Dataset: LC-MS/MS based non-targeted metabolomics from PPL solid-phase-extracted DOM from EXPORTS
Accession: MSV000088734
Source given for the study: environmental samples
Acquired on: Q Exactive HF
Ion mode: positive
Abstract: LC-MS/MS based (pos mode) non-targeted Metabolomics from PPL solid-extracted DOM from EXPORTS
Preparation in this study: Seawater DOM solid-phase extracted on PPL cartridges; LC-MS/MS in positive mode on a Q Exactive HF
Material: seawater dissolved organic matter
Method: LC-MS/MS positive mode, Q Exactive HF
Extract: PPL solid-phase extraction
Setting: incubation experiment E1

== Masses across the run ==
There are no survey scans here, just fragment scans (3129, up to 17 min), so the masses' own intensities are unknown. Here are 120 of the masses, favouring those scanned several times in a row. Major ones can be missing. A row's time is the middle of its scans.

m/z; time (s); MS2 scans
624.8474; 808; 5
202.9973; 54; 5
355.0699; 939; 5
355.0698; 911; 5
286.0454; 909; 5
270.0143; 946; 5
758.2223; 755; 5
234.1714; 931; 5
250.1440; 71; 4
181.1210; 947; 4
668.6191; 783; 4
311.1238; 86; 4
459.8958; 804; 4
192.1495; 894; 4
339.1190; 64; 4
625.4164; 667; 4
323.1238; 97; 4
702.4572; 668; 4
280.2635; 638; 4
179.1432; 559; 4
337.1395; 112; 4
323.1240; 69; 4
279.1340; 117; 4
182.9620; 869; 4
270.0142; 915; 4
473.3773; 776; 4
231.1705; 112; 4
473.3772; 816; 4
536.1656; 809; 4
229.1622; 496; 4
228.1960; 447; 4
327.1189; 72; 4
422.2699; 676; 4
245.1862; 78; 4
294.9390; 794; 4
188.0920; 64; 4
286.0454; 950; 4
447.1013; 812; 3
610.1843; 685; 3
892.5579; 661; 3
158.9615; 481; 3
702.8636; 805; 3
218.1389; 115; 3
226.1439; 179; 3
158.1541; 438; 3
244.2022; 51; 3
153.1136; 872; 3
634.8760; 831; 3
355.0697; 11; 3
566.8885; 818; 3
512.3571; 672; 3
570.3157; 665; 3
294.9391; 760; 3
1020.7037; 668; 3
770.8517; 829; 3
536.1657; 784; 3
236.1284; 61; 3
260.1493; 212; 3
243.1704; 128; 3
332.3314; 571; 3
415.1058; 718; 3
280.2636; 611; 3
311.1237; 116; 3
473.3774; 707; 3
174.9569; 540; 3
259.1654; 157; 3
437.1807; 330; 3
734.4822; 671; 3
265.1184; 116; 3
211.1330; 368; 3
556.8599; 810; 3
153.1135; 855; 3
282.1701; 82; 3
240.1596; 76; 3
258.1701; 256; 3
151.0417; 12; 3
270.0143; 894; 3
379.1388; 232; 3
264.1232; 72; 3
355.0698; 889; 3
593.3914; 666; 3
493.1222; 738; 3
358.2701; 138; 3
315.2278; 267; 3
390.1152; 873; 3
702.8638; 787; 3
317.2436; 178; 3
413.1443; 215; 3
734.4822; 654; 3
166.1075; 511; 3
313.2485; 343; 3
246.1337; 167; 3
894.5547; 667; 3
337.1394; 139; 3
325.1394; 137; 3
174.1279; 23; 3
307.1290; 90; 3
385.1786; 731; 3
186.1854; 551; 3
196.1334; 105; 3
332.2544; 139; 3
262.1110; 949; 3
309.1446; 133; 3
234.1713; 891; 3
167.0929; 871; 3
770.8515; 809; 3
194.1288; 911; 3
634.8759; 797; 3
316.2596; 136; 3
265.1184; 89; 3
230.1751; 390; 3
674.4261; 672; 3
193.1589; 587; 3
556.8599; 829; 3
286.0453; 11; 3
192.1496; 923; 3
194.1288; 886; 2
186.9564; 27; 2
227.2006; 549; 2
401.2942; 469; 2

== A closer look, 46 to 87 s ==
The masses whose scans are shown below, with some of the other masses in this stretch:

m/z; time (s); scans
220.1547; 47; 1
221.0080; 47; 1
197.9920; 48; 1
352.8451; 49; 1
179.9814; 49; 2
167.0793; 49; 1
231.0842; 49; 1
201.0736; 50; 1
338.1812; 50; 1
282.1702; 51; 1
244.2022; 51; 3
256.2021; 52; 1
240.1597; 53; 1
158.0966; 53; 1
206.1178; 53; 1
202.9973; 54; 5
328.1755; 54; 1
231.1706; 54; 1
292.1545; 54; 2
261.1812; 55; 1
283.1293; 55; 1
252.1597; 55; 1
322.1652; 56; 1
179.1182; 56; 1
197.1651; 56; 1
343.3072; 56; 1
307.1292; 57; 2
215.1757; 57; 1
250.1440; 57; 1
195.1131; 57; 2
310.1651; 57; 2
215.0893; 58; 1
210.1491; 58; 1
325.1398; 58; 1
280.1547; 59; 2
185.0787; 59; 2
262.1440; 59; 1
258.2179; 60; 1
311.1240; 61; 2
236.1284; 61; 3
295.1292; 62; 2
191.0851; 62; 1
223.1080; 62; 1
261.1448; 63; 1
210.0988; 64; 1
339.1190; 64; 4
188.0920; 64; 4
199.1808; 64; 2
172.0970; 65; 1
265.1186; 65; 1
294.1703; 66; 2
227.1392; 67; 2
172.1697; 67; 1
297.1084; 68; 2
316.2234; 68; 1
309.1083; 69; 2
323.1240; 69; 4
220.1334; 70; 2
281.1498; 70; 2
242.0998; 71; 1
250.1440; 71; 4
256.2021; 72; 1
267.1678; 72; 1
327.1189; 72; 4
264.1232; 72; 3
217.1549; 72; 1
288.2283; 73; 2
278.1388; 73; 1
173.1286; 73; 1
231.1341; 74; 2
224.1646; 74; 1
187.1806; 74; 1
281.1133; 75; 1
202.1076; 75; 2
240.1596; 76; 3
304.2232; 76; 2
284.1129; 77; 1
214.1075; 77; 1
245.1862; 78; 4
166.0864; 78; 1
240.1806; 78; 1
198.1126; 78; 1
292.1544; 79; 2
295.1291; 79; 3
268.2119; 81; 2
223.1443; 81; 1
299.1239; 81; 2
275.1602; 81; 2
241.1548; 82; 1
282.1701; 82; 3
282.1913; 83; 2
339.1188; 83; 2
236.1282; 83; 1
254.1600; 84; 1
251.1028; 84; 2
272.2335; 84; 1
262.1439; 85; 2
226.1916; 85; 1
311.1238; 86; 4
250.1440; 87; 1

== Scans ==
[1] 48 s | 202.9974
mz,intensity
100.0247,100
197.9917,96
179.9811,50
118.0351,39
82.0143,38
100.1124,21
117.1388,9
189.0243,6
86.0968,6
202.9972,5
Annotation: Probably not a sample metabolite as such: magnesium adduct ion, MgC4H7N2O4S+.

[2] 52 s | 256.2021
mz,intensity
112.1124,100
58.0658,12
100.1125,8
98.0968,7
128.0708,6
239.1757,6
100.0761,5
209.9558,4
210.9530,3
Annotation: Likely formula C13H25N3O2 ([M+H]+, ion C13H26N3O2+).
Peak formulas, by exact mass:
- 58.0658: C3H8N+ (C10H18N2O2 lost)
- 98.0968: C6H12N+ (C7H14N2O2 lost)
- 100.0761: C5H10NO+ (C8H16N2O lost)
- 100.1125: C6H14N+ (C7H12N2O2 lost)
- 112.1124: C7H14N+ (C6H12N2O2 lost)
- 128.0708: C6H10NO2+ (C7H16N2 lost)
- 239.1757: C13H23N2O2+ (NH3 lost)

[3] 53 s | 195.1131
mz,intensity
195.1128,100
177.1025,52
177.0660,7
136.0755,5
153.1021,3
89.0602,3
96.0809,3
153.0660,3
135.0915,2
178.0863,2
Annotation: Ion formula C10H15N2O2+; adduct and structure open.
Possible structures for C10H14N2O2 [M+H]+ (probability):
- 0.11 Laccarin, CC(O)=C1C(O)=NC2C1=NCCC2C
- 0.89 other
Peak formulas, by exact mass:
- 96.0809: C6H10N+ (C4H5NO2 lost)
- 135.0915: C8H11N2+ (C2H4O2 lost)
- 136.0755: C8H10NO+ (C2H5NO lost)
- 153.0660: C7H9N2O2+ (C3H6 lost)
- 153.1021: C8H13N2O+ (C2H2O lost)
- 177.1025: C10H13N2O+ (H2O lost)
- 178.0863: C10H12NO2+ (NH3 lost)
- 195.1128: precursor

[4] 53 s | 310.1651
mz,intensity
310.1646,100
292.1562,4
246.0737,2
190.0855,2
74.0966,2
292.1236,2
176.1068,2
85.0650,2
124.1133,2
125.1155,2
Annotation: Best ion formula, uncertain: C16H24NO5+. This scan alone may not settle the call.

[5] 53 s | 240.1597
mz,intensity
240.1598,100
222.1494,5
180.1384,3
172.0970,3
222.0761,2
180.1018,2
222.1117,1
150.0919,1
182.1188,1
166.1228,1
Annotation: Ion formula C13H22NO3+; adduct and structure open.
Peak formulas, by exact mass:
- 150.0919: C9H12NO+ (C4H10O2 lost)
- 166.1228: C10H16NO+ (C3H6O2 lost)
- 172.0970: C8H14NO3+ (C5H8 lost)
- 180.1018: C10H14NO2+ (C3H8O lost)
- 180.1384: C11H18NO+ (C2H4O2 lost)
- 182.1188: C10H16NO2+ (C3H6O lost)
- 222.1494: C13H20NO2+ (H2O lost)
- 240.1598: precursor

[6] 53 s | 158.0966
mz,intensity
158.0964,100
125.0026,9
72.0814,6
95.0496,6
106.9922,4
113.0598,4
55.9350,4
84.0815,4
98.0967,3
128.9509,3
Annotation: By mass alone: 84.0815 C5H10N+. Often a marker: 84.0815 (lysine or pipecolate immonium); isomers are possible.

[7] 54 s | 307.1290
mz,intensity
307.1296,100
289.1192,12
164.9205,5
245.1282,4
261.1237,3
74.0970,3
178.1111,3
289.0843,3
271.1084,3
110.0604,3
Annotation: Best ion formula, uncertain: C15H19N2O5+.
Peak formulas, by exact mass:
- 74.0970: C4H12N+
- 110.0604: C6H8NO+ (C9H11NO4 lost)
- 178.1111: C10H14N2O+•
- 261.1237: C14H17N2O3+ (CH2O2 lost)
- 271.1084: C15H15N2O3+ (2 H2O lost)
- 289.1192: C15H17N2O4+ (H2O lost)
- 307.1296: precursor

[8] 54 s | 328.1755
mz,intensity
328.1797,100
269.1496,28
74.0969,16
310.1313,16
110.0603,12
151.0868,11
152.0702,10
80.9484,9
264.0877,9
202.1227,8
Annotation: By mass alone: 151.0868 C8H11N2O+, 110.0603 C6H8NO+, 74.0969 C4H12N+.

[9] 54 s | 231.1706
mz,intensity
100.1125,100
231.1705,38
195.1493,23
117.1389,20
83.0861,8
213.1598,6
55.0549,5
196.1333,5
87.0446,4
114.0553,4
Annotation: Likely 5-(6-aminohexylamino)-5-oxopentanoic acid, NCCCCCCNC(=O)CCCC(=O)O (C11H22N2O3, [M+H]+). Class: Fatty Acyls.
Possible structures for C11H22N2O3 [M+H]+ (probability):
- 0.72 5-(6-aminohexylamino)-5-oxopentanoic acid, NCCCCCCNC(=O)CCCC(=O)O
- 0.28 other
Peak formulas, by exact mass:
- 55.0549: C4H7+ (C7H16N2O3 lost)
- 83.0861: C6H11+ (C5H12N2O3 lost)
- 87.0446: C4H7O2+ (piece *CCCC(=O)O)
- 100.1125: C6H14N+ (piece *CCCCCCN)
- 114.0553: C5H8NO2+ (C6H15NO lost)
- 117.1389: C6H17N2+ (piece *NCCCCCCN)
- 195.1493: C11H19N2O+ (2 H2O lost)
- 196.1333: C11H18NO2+ (H2O + NH3 lost)
- 213.1598: C11H21N2O2+ (H2O lost)
- 231.1705: precursor

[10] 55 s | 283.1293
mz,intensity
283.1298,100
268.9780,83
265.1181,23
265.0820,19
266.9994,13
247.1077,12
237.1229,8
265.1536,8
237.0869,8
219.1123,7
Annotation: Best ion formula, uncertain: C13H19N2O5+. Another ion of the same compound would help confirm this.

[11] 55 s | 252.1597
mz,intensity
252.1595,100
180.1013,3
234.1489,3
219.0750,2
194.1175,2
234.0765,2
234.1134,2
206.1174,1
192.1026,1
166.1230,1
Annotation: Best ion formula, uncertain: C14H22NO3+.

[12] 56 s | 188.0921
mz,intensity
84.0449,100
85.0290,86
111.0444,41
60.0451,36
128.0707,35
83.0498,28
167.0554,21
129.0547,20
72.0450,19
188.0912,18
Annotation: Ion formula C8H14NO4+; adduct and structure open. Class: Organooxygen compounds.
Peak formulas, by exact mass:
- 60.0451: C2H6NO+ (C6H8O3 lost)
- 72.0450: C3H6NO+ (C5H8O3 lost)
- 83.0498: C5H7O+ (C3H7NO3 lost)
- 84.0449: C4H6NO+ (C4H8O3 lost)
- 85.0290: C4H5O2+ (C4H9NO2 lost)
- 111.0444: C6H7O2+ (C2H7NO2 lost)
- 128.0707: C6H10NO2+ (C2H4O2 lost)
- 129.0547: C6H9O3+ (C2H5NO lost)
- 188.0912: precursor

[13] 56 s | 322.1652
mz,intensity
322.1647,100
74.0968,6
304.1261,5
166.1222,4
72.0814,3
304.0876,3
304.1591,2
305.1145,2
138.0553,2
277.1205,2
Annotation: Best ion formula, uncertain: C17H24NO5+. This scan alone may not settle the call.

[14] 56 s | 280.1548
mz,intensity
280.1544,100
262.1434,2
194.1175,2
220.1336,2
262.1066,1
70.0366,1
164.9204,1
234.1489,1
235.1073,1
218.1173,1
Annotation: Ion formula C15H22NO4+; adduct and structure open.
Peak formulas, by exact mass:
- 194.1175: C11H16NO2+ (C4H6O2 lost)
- 218.1173: C13H16NO2+ (C2H6O2 lost)
- 220.1336: C13H18NO2+ (C2H4O2 lost)
- 234.1489: C14H20NO2+ (CH2O2 lost)
- 280.1544: precursor

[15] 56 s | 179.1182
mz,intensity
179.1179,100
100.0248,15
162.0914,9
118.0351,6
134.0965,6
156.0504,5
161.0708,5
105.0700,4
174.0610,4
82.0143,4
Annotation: Best ion formula, uncertain: C10H15N2O+. Another ion of the same compound would help confirm this.

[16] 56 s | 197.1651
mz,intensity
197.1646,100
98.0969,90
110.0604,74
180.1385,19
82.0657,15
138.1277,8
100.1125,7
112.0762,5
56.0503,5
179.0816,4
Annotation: Ion formula C11H21N2O+; adduct and structure open.
Peak formulas, by exact mass:
- 56.0503: C3H6N+ (C8H15NO lost)
- 82.0657: C5H8N+ (C6H13NO lost)
- 98.0969: C6H12N+ (C5H9NO lost)
- 100.1125: C6H14N+ (C5H7NO lost)
- 110.0604: C6H8NO+ (C5H13N lost)
- 112.0762: C6H10NO+ (C5H11N lost)
- 138.1277: C9H16N+ (C2H5NO lost)
- 180.1385: C11H18NO+ (NH3 lost)
- 197.1646: precursor

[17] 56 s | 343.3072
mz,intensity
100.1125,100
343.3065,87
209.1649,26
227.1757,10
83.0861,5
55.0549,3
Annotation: Tentatively N,N'-bis(6-aminohexyl)hexanediamide, NCCCCCCNC(=O)CCCCC(=O)NCCCCCCN or a related isomer (C18H38N4O2, [M+H]+).
Possible structures for C18H38N4O2 [M+H]+ (probability):
- 0.49 N,N'-bis(6-aminohexyl)hexanediamide, NCCCCCCNC(=O)CCCCC(=O)NCCCCCCN
- 0.51 other
Peak formulas, by exact mass:
- 83.0861: C6H11+
- 100.1125: C6H14N+
- 227.1757: C12H23N2O2+ (C6H16N2 lost)
- 343.3065: precursor

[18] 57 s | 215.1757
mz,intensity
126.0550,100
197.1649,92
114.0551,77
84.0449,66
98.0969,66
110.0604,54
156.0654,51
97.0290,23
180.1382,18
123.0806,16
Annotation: Best ion formula, uncertain: C11H23N2O2+.
Peak formulas, by exact mass:
- 84.0449: C4H6NO+ (C7H17NO lost)
- 97.0290: C5H5O2+
- 98.0969: C6H12N+ (C5H11NO2 lost)
- 110.0604: C6H8NO+
- 114.0551: C5H8NO2+ (C6H15N lost)
- 123.0806: C8H11O+
- 180.1382: C11H18NO+ (H2O + NH3 lost)
- 197.1649: C11H21N2O+ (H2O lost)

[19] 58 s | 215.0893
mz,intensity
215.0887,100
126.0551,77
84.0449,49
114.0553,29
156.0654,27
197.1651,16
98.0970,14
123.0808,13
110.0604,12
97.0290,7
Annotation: By mass alone: 110.0604 C6H8NO+, 84.0449 C4H6NO+. Often a marker: 84.0449 (glutamate or glutamine fragment); isomers are possible.

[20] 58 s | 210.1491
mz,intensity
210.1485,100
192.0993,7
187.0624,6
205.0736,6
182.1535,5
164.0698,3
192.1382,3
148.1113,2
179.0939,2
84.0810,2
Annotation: Ion formula C12H20NO2+; adduct and structure open. This scan alone may not settle the call.

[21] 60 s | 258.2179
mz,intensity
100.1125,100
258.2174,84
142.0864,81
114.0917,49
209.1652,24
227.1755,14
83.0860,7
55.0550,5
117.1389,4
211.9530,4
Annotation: Likely formula C13H27N3O2 ([M+H]+, ion C13H28N3O2+).
Peak formulas, by exact mass:
- 55.0550: C4H7+
- 83.0860: C6H11+ (C7H17N3O2 lost)
- 100.1125: C6H14N+ (C7H14N2O2 lost)
- 114.0917: C6H12NO+ (C7H16N2O lost)
- 117.1389: C6H17N2+ (C7H11NO2 lost)
- 142.0864: C7H12NO2+ (C6H16N2 lost)
- 209.1652: C12H21N2O+
- 227.1755: C12H23N2O2+ (CH5N lost)
- 258.2174: precursor

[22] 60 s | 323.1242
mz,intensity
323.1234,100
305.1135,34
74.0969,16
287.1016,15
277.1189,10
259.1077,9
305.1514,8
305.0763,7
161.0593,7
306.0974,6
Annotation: Ion formula C15H19N2O6+; adduct and structure open.
Peak formulas, by exact mass:
- 74.0969: C4H12N+
- 161.0593: C10H9O2+ (C5H10N2O4 lost)
- 259.1077: C14H15N2O3+ (CH2O2 + H2O lost)
- 277.1189: C14H17N2O4+ (CH2O2 lost)
- 305.1135: C15H17N2O5+ (H2O lost)
- 306.0974: C15H16NO6+ (NH3 lost)
- 323.1234: precursor

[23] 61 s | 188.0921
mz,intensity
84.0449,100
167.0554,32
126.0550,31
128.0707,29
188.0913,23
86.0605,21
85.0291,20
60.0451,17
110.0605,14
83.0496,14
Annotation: Ion formula C8H14NO4+; adduct and structure open. Class: Organooxygen compounds.
Peak formulas, by exact mass:
- 60.0451: C2H6NO+ (C6H8O3 lost)
- 83.0496: C5H7O+ (C3H7NO3 lost)
- 84.0449: C4H6NO+ (C4H8O3 lost)
- 85.0291: C4H5O2+ (C4H9NO2 lost)
- 86.0605: C4H8NO+ (C4H6O3 lost)
- 110.0605: C6H8NO+ (C2H6O3 lost)
- 126.0550: C6H8NO2+ (C2H6O2 lost)
- 128.0707: C6H10NO2+ (C2H4O2 lost)
- 188.0913: precursor

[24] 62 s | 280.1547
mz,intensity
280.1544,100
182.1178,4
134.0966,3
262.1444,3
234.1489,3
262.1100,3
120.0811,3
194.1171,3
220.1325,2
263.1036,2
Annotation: Ion formula C15H22NO4+; adduct and structure open.
Peak formulas, by exact mass:
- 120.0811: C8H10N+ (C7H12O4 lost)
- 134.0966: C9H12N+ (C6H10O4 lost)
- 182.1178: C10H16NO2+ (C5H6O2 lost)
- 234.1489: C14H20NO2+ (CH2O2 lost)
- 262.1444: C15H20NO3+ (H2O lost)
- 280.1544: precursor

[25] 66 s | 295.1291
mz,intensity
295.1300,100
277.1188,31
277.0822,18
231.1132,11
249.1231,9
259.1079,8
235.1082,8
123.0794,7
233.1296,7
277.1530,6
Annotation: Ion formula C14H19N2O5+; adduct and structure open.
Peak formulas, by exact mass:
- 231.1132: C13H15N2O2+ (CH2O2 + H2O lost)
- 233.1296: C13H17N2O2+ (CH2O3 lost)
- 235.1082: C12H15N2O3+ (C2H4O2 lost)
- 259.1079: C14H15N2O3+ (2 H2O lost)
- 277.1188: C14H17N2O4+ (H2O lost)
- 295.1300: precursor

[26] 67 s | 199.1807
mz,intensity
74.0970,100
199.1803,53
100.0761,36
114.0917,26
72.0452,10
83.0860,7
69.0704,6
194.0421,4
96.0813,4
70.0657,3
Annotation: Likely formula C11H22N2O ([M+H]+, ion C11H23N2O+). Class: Organic carbonic acids and derivatives.
Possible structures for C11H22N2O [M+H]+ (probability):
- 0.20 3-cyclohexyl-1,1-diethylurea, CCN(CC)C(=O)NC1CCCCC1
- 0.80 other
Peak formulas, by exact mass:
- 69.0704: C5H9+ (C6H14N2O lost)
- 72.0452: C3H6NO+ (C8H17N lost)
- 74.0970: C4H12N+ (C7H11NO lost)
- 83.0860: C6H11+ (C5H12N2O lost)
- 100.0761: C5H10NO+ (C6H13N lost)
- 114.0917: C6H12NO+ (C5H11N lost)
- 199.1803: precursor

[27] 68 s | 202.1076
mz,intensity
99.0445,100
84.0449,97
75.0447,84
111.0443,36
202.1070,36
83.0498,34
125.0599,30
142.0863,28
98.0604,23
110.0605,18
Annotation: Ion formula C9H16NO4+; adduct and structure open.
Peak formulas, by exact mass:
- 75.0447: C3H7O2+ (C6H9NO2 lost)
- 83.0498: C5H7O+ (C4H9NO3 lost)
- 84.0449: C4H6NO+ (C5H10O3 lost)
- 98.0604: C5H8NO+ (C4H8O3 lost)
- 99.0445: C5H7O2+ (C4H9NO2 lost)
- 110.0605: C6H8NO+ (C3H8O3 lost)
- 111.0443: C6H7O2+ (C3H9NO2 lost)
- 125.0599: C7H9O2+ (C2H7NO2 lost)
- 142.0863: C7H12NO2+ (C2H4O2 lost)
- 202.1070: precursor

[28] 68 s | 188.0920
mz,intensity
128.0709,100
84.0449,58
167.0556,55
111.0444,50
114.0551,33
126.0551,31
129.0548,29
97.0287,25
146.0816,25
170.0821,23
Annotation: Ion formula C8H14NO4+; adduct and structure open.
Peak formulas, by exact mass:
- 84.0449: C4H6NO+ (C4H8O3 lost)
- 97.0287: C5H5O2+ (C3H9NO2 lost)
- 111.0444: C6H7O2+ (C2H7NO2 lost)
- 114.0551: C5H8NO2+ (C3H6O2 lost)
- 126.0551: C6H8NO2+ (C2H6O2 lost)
- 128.0709: C6H10NO2+ (C2H4O2 lost)
- 129.0548: C6H9O3+ (C2H5NO lost)
- 146.0816: C6H12NO3+ (C2H2O lost)
- 170.0821: C8H12NO3+ (H2O lost)

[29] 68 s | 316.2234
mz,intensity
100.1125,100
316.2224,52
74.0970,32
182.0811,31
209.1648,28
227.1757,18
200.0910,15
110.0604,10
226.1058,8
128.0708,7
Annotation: Best ion formula, uncertain: C15H30N3O4+.
Peak formulas, by exact mass:
- 74.0970: C4H12N+
- 100.1125: C6H14N+
- 110.0604: C6H8NO+
- 128.0708: C6H10NO2+ (C9H20N2O2 lost)
- 209.1648: C12H21N2O+ (C3H9NO3 lost)
- 227.1757: C12H23N2O2+ (C3H7NO2 lost)
- 316.2224: precursor

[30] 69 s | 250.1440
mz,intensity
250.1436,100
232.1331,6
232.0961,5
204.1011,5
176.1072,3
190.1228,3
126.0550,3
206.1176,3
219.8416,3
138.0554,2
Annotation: Ion formula C14H20NO3+; adduct and structure open.
Peak formulas, by exact mass:
- 126.0550: C6H8NO2+ (C8H12O lost)
- 138.0554: C7H8NO2+ (C7H12O lost)
- 176.1072: C11H14NO+ (C3H6O2 lost)
- 190.1228: C12H16NO+ (C2H4O2 lost)
- 206.1176: C12H16NO2+ (C2H4O lost)
- 232.1331: C14H18NO2+ (H2O lost)
- 250.1436: precursor

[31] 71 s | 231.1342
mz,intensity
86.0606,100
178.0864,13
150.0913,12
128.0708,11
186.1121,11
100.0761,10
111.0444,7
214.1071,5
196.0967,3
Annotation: Likely formula C10H18N2O4 ([M+H]+, ion C10H19N2O4+). Class: Carboxylic acids and derivatives.
Peak formulas, by exact mass:
- 86.0606: C4H8NO+ (C6H11NO3 lost)
- 100.0761: C5H10NO+ (C5H9NO3 lost)
- 111.0444: C6H7O2+ (C4H12N2O2 lost)
- 128.0708: C6H10NO2+ (C4H9NO2 lost)
- 150.0913: C9H12NO+
- 178.0864: C10H12NO2+ (2 H2O + NH3 lost)
- 186.1121: C9H16NO3+ (CH3NO lost)

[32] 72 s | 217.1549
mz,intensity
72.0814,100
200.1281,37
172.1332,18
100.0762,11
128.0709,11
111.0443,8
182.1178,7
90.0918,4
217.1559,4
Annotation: Likely formula C10H20N2O3 ([M+H]+, ion C10H21N2O3+).
Peak formulas, by exact mass:
- 72.0814: C4H10N+ (C6H11NO3 lost)
- 100.0762: C5H10NO+ (C5H11NO2 lost)
- 111.0443: C6H7O2+
- 128.0709: C6H10NO2+ (C4H11NO lost)
- 172.1332: C9H18NO2+ (CH3NO lost)
- 182.1178: C10H16NO2+ (H2O + NH3 lost)
- 200.1281: C10H18NO3+ (NH3 lost)
- 217.1559: precursor

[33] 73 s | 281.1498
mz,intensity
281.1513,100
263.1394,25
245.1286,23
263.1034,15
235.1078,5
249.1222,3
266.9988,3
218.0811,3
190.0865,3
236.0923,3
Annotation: Ion formula C14H21N2O4+; adduct and structure open.
Peak formulas, by exact mass:
- 190.0865: C11H12NO2+ (C3H9NO2 lost)
- 218.0811: C12H12NO3+
- 235.1078: C12H15N2O3+ (C2H6O lost)
- 236.0923: C12H14NO4+ (C2H7N lost)
- 245.1286: C14H17N2O2+ (2 H2O lost)
- 263.1394: C14H19N2O3+ (H2O lost)
- 281.1513: precursor

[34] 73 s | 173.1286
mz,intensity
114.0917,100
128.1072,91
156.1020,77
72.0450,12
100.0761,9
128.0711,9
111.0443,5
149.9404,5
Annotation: Likely formula C8H16N2O2 ([M+H]+, ion C8H17N2O2+).
Peak formulas, by exact mass:
- 72.0450: C3H6NO+ (C5H11NO lost)
- 100.0761: C5H10NO+ (C3H7NO lost)
- 114.0917: C6H12NO+ (C2H5NO lost)
- 128.0711: C6H10NO2+ (C2H7N lost)
- 128.1072: C7H14NO+ (CH3NO lost)
- 156.1020: C8H14NO2+ (NH3 lost)

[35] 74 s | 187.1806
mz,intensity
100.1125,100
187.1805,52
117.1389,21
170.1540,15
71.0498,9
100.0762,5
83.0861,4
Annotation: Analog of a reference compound (CCCC(=O)NCCCCCN); mass difference +14.0157, +CH2. 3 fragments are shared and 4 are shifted. That gives C10H22N2O ([M+H]+). Reads as one more CH2 (methylated form or homolog). The scaffold is a hypothesis.
Peak formulas, by exact mass:
- 71.0498: C4H7O+ (C6H16N2 lost)
- 83.0861: C6H11+ (C4H12N2O lost)
- 100.0762: C5H10NO+ (C5H13N lost)
- 100.1125: C6H14N+ (C4H9NO lost)
- 117.1389: C6H17N2+ (C4H6O lost)
- 170.1540: C10H20NO+ (NH3 lost)
- 187.1805: precursor

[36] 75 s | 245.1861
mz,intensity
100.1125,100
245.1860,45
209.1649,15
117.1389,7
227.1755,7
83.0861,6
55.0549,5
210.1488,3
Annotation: Likely formula C12H24N2O3 ([M+H]+, ion C12H25N2O3+).
Possible structures for C12H24N2O3 [M+H]+ (probability):
- 0.22 6-(6-aminohexylamino)-6-oxohexanoic acid, NCCCCCCNC(=O)CCCCC(=O)O (in silico)
- 0.78 other
Peak formulas, by exact mass:
- 55.0549: C4H7+ (C8H18N2O3 lost)
- 83.0861: C6H11+ (C6H14N2O3 lost)
- 100.1125: C6H14N+ (C6H11NO3 lost)
- 117.1389: C6H17N2+ (C6H8O3 lost)
- 209.1649: C12H21N2O+ (2 H2O lost)
- 227.1755: C12H23N2O2+ (H2O lost)
- 245.1860: precursor

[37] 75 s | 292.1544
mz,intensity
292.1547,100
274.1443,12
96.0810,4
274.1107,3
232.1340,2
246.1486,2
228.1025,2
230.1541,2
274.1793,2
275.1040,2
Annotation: Ion formula C16H22NO4+; adduct and structure open.
Peak formulas, by exact mass:
- 96.0810: C6H10N+ (C10H12O4 lost)
- 228.1025: C14H14NO2+
- 230.1541: C15H20NO+ (CH2O3 lost)
- 232.1340: C14H18NO2+ (C2H4O2 lost)
- 274.1443: C16H20NO3+ (H2O lost)
- 292.1547: precursor

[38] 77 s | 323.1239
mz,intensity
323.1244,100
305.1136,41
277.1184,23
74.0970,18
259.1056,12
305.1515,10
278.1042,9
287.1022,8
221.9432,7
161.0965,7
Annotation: Best ion formula, uncertain: C15H19N2O6+.
Peak formulas, by exact mass:
- 74.0970: C4H12N+
- 161.0965: C11H13O+ (C4H6N2O5 lost)
- 259.1056: C11H17NO6+•
- 277.1184: C14H17N2O4+ (CH2O2 lost)
- 278.1042: C14H16NO5+ (CH3NO lost)
- 305.1136: C15H17N2O5+ (H2O lost)
- 323.1244: precursor

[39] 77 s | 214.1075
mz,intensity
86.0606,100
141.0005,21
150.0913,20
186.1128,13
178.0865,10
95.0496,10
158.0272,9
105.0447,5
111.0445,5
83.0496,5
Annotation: Appears at about the same time as scan 31, and together they fit one molecule, C10H18N2O4, as [M+H]+ there and [M+H-NH3]+ here. So this ion is probably C10H16NO4+.
Peak formulas, by exact mass:
- 83.0496: C5H7O+ (C5H9NO3 lost)
- 86.0606: C4H8NO+ (C6H8O3 lost)
- 95.0496: C6H7O+ (C4H9NO3 lost)
- 111.0445: C6H7O2+ (C4H9NO2 lost)
- 150.0913: C9H12NO+ (CH2O2 + H2O lost)
- 178.0865: C10H12NO2+ (2 H2O lost)
- 186.1128: C9H16NO3+ (CO lost)

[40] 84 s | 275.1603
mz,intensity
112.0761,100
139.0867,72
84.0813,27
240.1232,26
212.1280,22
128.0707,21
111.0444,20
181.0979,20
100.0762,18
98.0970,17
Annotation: Ion formula C12H23N2O5+; adduct and structure open.
Peak formulas, by exact mass:
- 84.0813: C5H10N+ (C7H13NO5 lost)
- 98.0970: C6H12N+ (C6H11NO5 lost)
- 100.0762: C5H10NO+ (C7H13NO4 lost)
- 111.0444: C6H7O2+ (C6H16N2O3 lost)
- 112.0761: C6H10NO+ (C6H13NO4 lost)
- 128.0707: C6H10NO2+ (C6H13NO3 lost)
- 139.0867: C7H11N2O+ (C5H12O4 lost)
- 181.0979: C9H13N2O2+
- 212.1280: C11H18NO3+ (CH5NO2 lost)
- 240.1232: C12H18NO4+ (H2O + NH3 lost)

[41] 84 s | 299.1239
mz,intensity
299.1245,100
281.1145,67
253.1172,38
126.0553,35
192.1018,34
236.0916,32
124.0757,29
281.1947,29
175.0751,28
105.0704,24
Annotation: Ion formula C13H19N2O6+; adduct and structure open.
Peak formulas, by exact mass:
- 105.0704: C8H9+ (C5H10N2O6 lost)
- 124.0757: C7H10NO+ (C6H9NO5 lost)
- 126.0553: C6H8NO2+ (C7H11NO4 lost)
- 175.0751: C11H11O2+ (C2H8N2O4 lost)
- 192.1018: C11H14NO2+ (C2H5NO4 lost)
- 236.0916: C12H14NO4+ (CH5NO2 lost)
- 281.1145: C13H17N2O5+ (H2O lost)
- 299.1245: precursor

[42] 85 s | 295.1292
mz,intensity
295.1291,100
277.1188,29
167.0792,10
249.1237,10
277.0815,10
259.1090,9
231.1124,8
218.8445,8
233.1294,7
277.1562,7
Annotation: Ion formula C14H19N2O5+; adduct and structure open.
Peak formulas, by exact mass:
- 233.1294: C13H17N2O2+ (CH2O3 lost)
- 249.1237: C13H17N2O3+ (CH2O2 lost)
- 259.1090: C14H15N2O3+ (2 H2O lost)
- 277.1188: C14H17N2O4+ (H2O lost)
- 295.1291: precursor

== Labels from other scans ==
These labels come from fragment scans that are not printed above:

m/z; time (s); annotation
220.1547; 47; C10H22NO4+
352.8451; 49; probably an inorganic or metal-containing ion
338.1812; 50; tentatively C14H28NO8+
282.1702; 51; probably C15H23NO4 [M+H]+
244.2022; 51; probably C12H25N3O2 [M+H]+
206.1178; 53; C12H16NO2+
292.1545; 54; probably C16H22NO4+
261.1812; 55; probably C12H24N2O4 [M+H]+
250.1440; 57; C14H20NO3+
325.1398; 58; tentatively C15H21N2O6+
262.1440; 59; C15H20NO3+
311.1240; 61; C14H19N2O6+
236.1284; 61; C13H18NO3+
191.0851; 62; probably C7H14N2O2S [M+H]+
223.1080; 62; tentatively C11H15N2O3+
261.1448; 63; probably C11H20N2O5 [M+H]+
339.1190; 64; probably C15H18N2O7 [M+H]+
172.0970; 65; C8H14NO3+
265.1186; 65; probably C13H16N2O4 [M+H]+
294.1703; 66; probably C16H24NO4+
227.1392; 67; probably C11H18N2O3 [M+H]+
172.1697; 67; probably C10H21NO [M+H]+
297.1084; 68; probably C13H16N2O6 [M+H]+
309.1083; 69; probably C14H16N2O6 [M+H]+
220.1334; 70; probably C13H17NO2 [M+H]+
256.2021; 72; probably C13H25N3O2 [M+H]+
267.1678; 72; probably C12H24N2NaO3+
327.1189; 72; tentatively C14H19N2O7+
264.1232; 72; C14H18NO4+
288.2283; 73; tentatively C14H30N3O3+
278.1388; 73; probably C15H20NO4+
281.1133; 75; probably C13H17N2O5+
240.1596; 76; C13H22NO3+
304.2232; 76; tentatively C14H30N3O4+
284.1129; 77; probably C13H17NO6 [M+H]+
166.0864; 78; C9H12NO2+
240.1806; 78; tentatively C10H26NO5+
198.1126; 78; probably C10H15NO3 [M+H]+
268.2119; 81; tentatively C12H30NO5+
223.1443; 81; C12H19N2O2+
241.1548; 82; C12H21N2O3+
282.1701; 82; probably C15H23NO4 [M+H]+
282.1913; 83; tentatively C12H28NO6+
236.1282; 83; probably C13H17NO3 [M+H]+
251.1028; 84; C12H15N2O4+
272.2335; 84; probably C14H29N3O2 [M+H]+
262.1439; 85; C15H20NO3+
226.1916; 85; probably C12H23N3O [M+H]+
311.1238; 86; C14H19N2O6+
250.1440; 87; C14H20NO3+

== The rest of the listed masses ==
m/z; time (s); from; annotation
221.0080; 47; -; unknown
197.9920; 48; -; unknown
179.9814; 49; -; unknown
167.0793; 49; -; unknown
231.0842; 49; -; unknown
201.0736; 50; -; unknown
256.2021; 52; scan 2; probably C13H25N3O2 [M+H]+
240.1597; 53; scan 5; C13H22NO3+
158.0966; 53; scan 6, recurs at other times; unknown (perhaps background, or a peak's tail)
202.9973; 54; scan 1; probably a magnesium adduct ion
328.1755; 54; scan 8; unknown
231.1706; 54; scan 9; likely 5-(6-aminohexylamino)-5-oxopentanoic acid, C11H22N2O3 [M+H]+
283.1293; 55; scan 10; tentatively C13H19N2O5+
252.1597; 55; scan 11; tentatively C14H22NO3+
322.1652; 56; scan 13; tentatively C17H24NO5+
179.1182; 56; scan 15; tentatively C10H15N2O+
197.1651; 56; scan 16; C11H21N2O+
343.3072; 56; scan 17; tentatively N,N'-bis(6-aminohexyl)hexanediamide or an isomer, C18H38N4O2 [M+H]+, usually a lab contaminant
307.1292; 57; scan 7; tentatively C15H19N2O5+
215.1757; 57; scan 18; tentatively C11H23N2O2+
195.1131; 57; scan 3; C10H15N2O2+
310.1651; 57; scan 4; tentatively C16H24NO5+
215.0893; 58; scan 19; unknown
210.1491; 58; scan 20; probably C12H20NO2+
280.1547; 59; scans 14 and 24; C15H22NO4+
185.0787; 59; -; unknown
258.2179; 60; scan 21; probably C13H27N3O2 [M+H]+
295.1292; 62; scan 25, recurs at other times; C14H19N2O5+ (perhaps background, or a peak's tail)
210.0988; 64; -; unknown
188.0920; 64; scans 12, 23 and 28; C8H14NO4+
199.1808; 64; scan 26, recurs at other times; probably C11H22N2O [M+H]+ (perhaps background, or a peak's tail)
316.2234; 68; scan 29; tentatively C15H30N3O4+
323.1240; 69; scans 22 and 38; C15H19N2O6+
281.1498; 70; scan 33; C14H21N2O4+
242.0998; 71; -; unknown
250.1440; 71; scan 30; C14H20NO3+
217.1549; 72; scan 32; probably C10H20N2O3 [M+H]+
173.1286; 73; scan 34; probably C8H16N2O2 [M+H]+
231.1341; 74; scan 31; probably C10H18N2O4 [M+H]+
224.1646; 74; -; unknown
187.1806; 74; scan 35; probably C10H22N2O [M+H]+
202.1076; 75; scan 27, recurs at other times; C9H16NO4+ (perhaps background, or a peak's tail)
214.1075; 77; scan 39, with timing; probably [M+H-NH3]+ of the molecule that gives 231.1341 (C10H18N2O4)
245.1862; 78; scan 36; probably C12H24N2O3 [M+H]+
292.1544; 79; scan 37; C16H22NO4+
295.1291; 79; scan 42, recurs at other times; C14H19N2O5+ (perhaps background, or a peak's tail)
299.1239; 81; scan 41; C13H19N2O6+
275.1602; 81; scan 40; C12H23N2O5+
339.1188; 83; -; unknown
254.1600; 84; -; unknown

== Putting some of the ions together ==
- At 74 s, 2 masses probably come from one molecule, C10H18N2O4: 231.1341 [M+H]+ and 214.1075 [M+H-NH3]+.